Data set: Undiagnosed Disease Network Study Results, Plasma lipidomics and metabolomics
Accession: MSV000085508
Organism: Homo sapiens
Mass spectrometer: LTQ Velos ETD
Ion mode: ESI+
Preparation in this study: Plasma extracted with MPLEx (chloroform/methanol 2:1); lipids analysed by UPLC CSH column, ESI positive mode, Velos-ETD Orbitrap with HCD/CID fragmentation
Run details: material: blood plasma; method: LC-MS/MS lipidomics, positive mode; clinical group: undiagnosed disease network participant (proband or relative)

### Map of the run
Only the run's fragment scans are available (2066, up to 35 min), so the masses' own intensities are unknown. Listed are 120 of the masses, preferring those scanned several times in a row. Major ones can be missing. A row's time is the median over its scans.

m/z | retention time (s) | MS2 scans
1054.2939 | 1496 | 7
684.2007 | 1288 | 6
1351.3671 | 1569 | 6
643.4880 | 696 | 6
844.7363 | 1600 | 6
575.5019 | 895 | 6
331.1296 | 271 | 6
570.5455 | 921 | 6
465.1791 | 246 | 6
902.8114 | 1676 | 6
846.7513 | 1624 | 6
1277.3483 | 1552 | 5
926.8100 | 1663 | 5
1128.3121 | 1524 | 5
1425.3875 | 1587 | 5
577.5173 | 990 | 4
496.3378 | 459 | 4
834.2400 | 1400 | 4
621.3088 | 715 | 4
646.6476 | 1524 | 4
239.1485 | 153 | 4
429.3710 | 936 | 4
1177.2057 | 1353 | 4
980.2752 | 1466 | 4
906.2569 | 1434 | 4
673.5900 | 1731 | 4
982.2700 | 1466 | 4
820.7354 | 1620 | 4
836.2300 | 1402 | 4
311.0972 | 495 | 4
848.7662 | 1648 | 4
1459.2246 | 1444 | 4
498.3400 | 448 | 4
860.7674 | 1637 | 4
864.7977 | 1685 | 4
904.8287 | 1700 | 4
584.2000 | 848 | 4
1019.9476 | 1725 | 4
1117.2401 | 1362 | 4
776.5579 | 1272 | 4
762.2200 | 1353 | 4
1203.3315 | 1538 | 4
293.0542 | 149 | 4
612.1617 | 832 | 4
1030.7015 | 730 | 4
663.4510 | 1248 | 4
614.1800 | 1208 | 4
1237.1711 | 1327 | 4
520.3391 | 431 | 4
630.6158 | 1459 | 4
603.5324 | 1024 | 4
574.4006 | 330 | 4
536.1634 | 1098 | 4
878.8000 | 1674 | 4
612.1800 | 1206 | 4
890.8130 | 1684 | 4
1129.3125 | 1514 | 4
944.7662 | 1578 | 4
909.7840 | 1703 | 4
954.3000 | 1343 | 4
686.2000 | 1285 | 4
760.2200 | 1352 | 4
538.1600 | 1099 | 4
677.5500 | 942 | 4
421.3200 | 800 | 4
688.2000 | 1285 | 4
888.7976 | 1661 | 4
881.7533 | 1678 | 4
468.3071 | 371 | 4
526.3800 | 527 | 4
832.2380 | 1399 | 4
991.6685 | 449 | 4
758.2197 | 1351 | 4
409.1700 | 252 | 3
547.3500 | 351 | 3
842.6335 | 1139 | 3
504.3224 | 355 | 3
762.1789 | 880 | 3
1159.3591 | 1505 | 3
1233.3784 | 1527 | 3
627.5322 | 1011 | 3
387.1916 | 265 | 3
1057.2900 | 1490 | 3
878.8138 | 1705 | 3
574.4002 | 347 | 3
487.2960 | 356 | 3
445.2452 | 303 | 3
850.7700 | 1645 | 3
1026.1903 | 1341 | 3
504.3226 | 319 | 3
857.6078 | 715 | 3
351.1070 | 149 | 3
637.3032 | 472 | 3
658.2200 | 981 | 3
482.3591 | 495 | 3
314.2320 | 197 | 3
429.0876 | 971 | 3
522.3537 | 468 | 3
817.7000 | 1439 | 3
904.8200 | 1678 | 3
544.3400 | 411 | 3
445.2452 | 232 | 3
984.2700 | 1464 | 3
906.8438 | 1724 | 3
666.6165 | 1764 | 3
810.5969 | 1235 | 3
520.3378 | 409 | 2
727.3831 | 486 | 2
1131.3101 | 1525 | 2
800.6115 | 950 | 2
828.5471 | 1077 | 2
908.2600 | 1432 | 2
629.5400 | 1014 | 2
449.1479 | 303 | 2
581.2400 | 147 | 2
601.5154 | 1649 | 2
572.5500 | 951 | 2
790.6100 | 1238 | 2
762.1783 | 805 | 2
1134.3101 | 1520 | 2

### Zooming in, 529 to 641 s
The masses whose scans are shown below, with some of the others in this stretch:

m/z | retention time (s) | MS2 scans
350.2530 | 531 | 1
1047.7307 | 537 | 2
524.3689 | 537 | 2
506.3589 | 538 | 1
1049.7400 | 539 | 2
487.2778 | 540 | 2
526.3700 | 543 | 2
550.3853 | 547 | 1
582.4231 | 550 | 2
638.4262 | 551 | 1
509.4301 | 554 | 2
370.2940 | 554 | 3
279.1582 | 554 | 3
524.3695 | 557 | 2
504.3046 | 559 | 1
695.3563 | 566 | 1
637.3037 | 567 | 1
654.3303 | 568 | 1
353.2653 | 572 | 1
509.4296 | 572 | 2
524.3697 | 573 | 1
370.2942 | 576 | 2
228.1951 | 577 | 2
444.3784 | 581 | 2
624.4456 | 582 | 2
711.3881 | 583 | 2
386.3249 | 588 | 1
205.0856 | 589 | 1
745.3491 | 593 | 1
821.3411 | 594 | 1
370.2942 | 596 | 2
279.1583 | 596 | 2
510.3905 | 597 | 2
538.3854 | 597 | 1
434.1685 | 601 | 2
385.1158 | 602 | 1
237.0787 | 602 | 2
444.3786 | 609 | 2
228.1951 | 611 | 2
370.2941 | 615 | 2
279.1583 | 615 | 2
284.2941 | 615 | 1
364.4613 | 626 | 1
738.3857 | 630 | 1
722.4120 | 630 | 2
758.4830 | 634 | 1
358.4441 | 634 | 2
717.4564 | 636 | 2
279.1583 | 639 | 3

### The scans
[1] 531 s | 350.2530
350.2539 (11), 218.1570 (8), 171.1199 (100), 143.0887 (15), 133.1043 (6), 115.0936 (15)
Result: Tentative formulas, best first: C18H40NOS2+ 0.19. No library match.

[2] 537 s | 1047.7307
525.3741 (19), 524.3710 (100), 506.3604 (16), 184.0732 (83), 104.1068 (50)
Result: Composition C52H109N2O14P2+; not identified further.
Peak assignments:
  184.0732 C5H15NO4P+
  104.1068 C5H14NO+

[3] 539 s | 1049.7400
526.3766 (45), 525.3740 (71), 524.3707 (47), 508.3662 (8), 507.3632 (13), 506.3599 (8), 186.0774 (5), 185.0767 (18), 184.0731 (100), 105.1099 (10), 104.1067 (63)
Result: Ion formula probably C52H109N2O14P2+. What was isolated is the M+2 isotope of that ion.

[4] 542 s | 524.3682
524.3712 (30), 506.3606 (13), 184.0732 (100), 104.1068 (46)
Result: lysophosphatidylcholine; LPC 18:0; C26H54NO7P; [M+H]+.
Peak assignments:
  524.3712 C26H55NO7P+ (precursor)
  506.3606 C26H53NO6P+ (H2O lost)
  184.0732 C5H15NO4P+
  104.1068 C5H14NO+

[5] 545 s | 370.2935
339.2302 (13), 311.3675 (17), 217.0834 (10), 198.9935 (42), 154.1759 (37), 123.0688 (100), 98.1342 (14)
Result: Ion formula probably C21H40NO4+. A better scan would help confirm this.

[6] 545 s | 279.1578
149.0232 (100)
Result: Tentatively Dibutyl phthalate, CCCCOC(=O)c1ccccc1C(=O)OCCCC or a related isomer (C16H22O4, [M+H]+).
Peak assignments:
  149.0232 C8H5O3+

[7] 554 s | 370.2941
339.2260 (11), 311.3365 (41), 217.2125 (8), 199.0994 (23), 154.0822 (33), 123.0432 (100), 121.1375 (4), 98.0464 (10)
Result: Ion formula probably C21H40NO4+.

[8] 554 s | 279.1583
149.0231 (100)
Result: Tentatively Dibutyl phthalate, CCCCOC(=O)c1ccccc1C(=O)OCCCC or a related isomer (C16H22O4, [M+H]+). Likely class: Benzene and substituted derivatives.
Peak assignments:
  149.0231 C8H5O3+

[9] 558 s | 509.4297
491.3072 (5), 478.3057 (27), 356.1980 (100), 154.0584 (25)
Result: Ion formula probably C30H57N2O4+. A better scan would help confirm this. Much of the strong signal is not assigned to this ion.

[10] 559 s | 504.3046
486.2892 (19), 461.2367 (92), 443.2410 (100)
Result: Ion formula probably C23H48NNaO7P+. A better scan would help confirm this.

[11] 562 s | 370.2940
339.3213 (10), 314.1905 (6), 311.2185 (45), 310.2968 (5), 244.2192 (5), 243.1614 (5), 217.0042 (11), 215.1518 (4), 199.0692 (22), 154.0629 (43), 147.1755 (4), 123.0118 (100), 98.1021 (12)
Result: Ion formula probably C21H40NO4+. Much of the strong signal is not assigned to this ion.

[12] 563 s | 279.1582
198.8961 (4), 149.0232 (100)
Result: Tentatively Dibutyl phthalate, CCCCOC(=O)c1ccccc1C(=O)OCCCC or a related isomer (C16H22O4, [M+H]+). Likely class: Benzene and substituted derivatives.
Peak assignments:
  149.0232 C8H5O3+

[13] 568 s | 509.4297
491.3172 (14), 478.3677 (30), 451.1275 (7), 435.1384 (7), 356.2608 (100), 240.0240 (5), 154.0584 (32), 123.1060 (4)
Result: Ion formula probably C30H57N2O4+. A better scan would help confirm this.

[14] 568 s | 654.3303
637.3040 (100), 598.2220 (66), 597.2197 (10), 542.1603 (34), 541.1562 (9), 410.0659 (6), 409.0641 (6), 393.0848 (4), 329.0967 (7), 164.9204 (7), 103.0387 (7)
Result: Ion formula probably C33H54NO8P2+. The call may need more than this one scan.
Peak assignments:
  637.3040 C33H51O8P2+ (NH3 lost)
  393.0848 C15H23O8P2+
  329.0967 C25H13O+
  103.0387 C4H7O3+
Ranked candidates for C33H50O8P2 [M+NH4]+:
  CC(C)(C)c1ccc(OP2(=O)OCC3(CO2)COP(=O)(Oc2ccc(C(C)(C)C)cc2C(C)(C)C)OC3)c(C(C)(C)C)c1 0.25
  something else 0.75

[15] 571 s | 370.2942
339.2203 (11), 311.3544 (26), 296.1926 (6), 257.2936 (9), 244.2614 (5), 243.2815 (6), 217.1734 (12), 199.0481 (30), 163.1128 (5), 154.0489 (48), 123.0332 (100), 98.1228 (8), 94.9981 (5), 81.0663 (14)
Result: Ion formula probably C21H40NO4+. Much of the strong signal is not assigned to this ion.

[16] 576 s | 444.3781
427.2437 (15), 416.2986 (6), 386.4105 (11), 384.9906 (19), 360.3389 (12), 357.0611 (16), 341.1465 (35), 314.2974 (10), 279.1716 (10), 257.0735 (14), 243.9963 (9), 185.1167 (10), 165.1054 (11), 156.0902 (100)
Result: Ion formula probably C24H50N3O4+. A better scan would help confirm this.

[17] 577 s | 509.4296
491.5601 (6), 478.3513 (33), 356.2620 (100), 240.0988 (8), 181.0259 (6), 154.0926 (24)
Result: Ion formula probably C30H57N2O4+. A better scan would help confirm this.

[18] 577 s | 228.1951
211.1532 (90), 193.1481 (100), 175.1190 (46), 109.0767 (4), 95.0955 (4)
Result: Composition C13H26NO2+; not identified further. A better scan would help confirm this. Much of the strong signal is not assigned to this ion.

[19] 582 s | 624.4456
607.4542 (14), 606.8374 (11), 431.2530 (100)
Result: Composition C35H62NO8+; not identified further. A better scan would help confirm this.

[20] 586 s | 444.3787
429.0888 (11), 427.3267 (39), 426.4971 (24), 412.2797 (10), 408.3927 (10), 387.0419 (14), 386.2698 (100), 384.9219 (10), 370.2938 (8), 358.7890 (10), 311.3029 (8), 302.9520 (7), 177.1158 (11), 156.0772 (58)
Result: Ion formula probably C24H50N3O4+. A better scan would help confirm this. Much of the strong signal is not assigned to this ion.

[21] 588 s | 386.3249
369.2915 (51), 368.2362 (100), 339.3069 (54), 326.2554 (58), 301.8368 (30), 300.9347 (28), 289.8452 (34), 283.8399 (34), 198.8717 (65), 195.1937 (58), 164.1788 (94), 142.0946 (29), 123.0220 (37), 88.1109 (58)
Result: Ion formula probably C22H44NO4+. Much of the strong signal is not assigned to this ion.

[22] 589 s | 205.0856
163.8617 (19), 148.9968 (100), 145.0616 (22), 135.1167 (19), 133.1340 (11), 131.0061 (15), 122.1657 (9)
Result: Ion formula probably C12H13O3+. A better scan would help confirm this. Much of the strong signal is not assigned to this ion.

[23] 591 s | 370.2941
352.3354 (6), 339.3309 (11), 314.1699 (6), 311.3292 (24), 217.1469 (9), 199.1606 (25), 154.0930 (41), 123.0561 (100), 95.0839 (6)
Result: Ion formula probably C21H40NO4+. A better scan would help confirm this. Much of the strong signal is not assigned to this ion.

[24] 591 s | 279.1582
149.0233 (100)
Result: Likely formula C16H22O4 ([M+H]+, ion C16H23O4+). Likely class: Benzene and substituted derivatives.
Peak assignments:
  149.0233 C8H5O3+

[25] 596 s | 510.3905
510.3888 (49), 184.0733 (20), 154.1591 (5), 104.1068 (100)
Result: Likely the lipid LPC O-18:0 (C26H56NO6P, [M+H]+).
Peak assignments:
  510.3888 C26H57NO6P+ (precursor)
  184.0733 C5H15NO4P+
  154.1591 C10H20N+
  104.1068 C5H14NO+

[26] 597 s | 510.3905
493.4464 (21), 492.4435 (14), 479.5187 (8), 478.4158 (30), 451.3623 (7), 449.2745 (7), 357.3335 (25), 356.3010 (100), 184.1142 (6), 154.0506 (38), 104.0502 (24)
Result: Composition C26H57NO6P+; not identified further. A better scan would help confirm this.

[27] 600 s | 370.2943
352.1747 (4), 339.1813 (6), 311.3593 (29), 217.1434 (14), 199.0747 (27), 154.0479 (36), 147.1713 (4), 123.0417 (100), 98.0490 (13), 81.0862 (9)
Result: Ion formula probably C21H40NO4+. Much of the strong signal is not assigned to this ion.

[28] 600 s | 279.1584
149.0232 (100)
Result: Likely formula C16H22O4 ([M+H]+, ion C16H23O4+).
Peak assignments:
  149.0232 C8H5O3+

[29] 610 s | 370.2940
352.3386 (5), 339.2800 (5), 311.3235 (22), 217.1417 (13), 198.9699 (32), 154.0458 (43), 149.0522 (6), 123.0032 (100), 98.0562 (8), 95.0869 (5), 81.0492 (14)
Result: Ion formula probably C21H40NO4+. Much of the strong signal is not assigned to this ion.

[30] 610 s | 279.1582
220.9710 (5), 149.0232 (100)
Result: Tentatively Dibutyl phthalate, CCCCOC(=O)c1ccccc1C(=O)OCCCC or a related isomer (C16H22O4, [M+H]+). Likely class: Benzene and substituted derivatives.
Peak assignments:
  149.0232 C8H5O3+

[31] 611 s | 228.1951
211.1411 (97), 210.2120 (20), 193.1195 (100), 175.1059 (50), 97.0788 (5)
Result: Ion formula probably C13H26NO2+. A better scan would help confirm this. Much of the strong signal is not assigned to this ion.

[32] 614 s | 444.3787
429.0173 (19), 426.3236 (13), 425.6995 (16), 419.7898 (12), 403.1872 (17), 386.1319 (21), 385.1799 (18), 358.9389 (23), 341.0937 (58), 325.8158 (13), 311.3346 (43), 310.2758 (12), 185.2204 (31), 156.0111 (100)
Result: Likely siloxane background ion. A better scan would help confirm this.

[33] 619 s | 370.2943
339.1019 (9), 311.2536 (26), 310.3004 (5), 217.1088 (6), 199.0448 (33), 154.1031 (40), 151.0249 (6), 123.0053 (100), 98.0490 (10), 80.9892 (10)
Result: Ion formula probably C21H40NO4+. A better scan would help confirm this. Much of the strong signal is not assigned to this ion.

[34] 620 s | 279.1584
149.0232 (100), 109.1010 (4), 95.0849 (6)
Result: Tentatively Dibutyl phthalate, CCCCOC(=O)c1ccccc1C(=O)OCCCC or a related isomer (C16H22O4, [M+H]+).
Peak assignments:
  149.0232 C8H5O3+
  109.1010 C8H13+
  95.0849 C7H11+

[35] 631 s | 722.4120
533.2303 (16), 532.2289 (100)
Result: Ion formula probably C42H57N3NaO6+. A better scan would help confirm this.

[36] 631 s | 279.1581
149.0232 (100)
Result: Tentatively Dibutyl phthalate, CCCCOC(=O)c1ccccc1C(=O)OCCCC or a related isomer (C16H22O4, [M+H]+). Likely class: Benzene and substituted derivatives.
Peak assignments:
  149.0232 C8H5O3+

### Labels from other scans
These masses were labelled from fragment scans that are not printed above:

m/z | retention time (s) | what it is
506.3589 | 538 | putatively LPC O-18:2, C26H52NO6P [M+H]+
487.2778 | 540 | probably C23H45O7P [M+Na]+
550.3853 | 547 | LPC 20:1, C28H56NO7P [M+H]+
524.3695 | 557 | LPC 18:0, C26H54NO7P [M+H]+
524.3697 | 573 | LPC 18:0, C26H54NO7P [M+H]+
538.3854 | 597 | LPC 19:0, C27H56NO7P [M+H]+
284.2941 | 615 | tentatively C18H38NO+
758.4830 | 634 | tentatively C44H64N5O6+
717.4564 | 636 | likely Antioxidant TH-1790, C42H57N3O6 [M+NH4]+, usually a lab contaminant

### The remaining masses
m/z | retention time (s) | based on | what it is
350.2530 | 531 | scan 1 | no label
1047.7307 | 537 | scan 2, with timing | probably [2M+H]+ of the molecule that gives 524.3689 (LPC 18:0)
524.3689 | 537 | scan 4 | LPC 18:0, C26H54NO7P [M+H]+
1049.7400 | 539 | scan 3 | perhaps an isotope peak of C52H109N2O14P2+
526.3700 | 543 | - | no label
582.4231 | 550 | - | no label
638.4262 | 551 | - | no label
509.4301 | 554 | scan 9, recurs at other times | tentatively C30H57N2O4+ (the spectrum may be mixed) (perhaps background, or a peak's tail)
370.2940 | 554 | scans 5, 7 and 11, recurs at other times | tentatively C21H40NO4+ (perhaps background, or a peak's tail)
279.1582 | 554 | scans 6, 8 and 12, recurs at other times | tentatively Dibutyl phthalate or an isomer, C16H22O4 [M+H]+, usually a lab contaminant (perhaps background, or a peak's tail)
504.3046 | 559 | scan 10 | tentatively C23H48NNaO7P+
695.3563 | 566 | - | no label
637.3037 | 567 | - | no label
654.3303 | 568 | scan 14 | tentatively C33H54NO8P2+
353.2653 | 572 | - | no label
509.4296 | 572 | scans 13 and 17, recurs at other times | tentatively C30H57N2O4+ (perhaps background, or a peak's tail)
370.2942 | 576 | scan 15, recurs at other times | tentatively C21H40NO4+ (the spectrum may be mixed) (perhaps background, or a peak's tail)
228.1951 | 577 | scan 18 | probably C13H26NO2+ (the spectrum may be mixed)
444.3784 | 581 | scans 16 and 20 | tentatively C24H50N3O4+
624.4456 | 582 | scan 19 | probably C35H62NO8+
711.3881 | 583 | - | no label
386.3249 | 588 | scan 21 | tentatively C22H44NO4+ (the spectrum may be mixed)
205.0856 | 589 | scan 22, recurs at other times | tentatively C12H13O3+ (the spectrum may be mixed) (perhaps background, or a peak's tail)
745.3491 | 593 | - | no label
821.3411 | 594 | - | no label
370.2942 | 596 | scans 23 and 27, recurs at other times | tentatively C21H40NO4+ (the spectrum may be mixed) (perhaps background, or a peak's tail)
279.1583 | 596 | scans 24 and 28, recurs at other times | probably C16H22O4 [M+H]+ (perhaps background, or a peak's tail)
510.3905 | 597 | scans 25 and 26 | likely LPC O-18:0, C26H56NO6P [M+H]+
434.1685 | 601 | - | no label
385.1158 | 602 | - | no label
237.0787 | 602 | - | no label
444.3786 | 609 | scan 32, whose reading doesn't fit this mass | no label
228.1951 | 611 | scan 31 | tentatively C13H26NO2+ (the spectrum may be mixed)
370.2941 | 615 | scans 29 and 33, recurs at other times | tentatively C21H40NO4+ (the spectrum may be mixed) (perhaps background, or a peak's tail)
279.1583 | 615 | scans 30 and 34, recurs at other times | tentatively Dibutyl phthalate or an isomer, C16H22O4 [M+H]+, usually a lab contaminant (perhaps background, or a peak's tail)
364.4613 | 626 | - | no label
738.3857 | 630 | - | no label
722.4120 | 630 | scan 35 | tentatively C42H57N3NaO6+
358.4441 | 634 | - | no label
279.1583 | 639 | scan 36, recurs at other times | tentatively Dibutyl phthalate or an isomer, C16H22O4 [M+H]+, usually a lab contaminant (perhaps background, or a peak's tail)

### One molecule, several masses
- At 537 s, 2 masses probably come from one molecule, LPC 18:0 (C26H54NO7P): 524.3689 [M+H]+ and 1047.7307 [2M+H]+.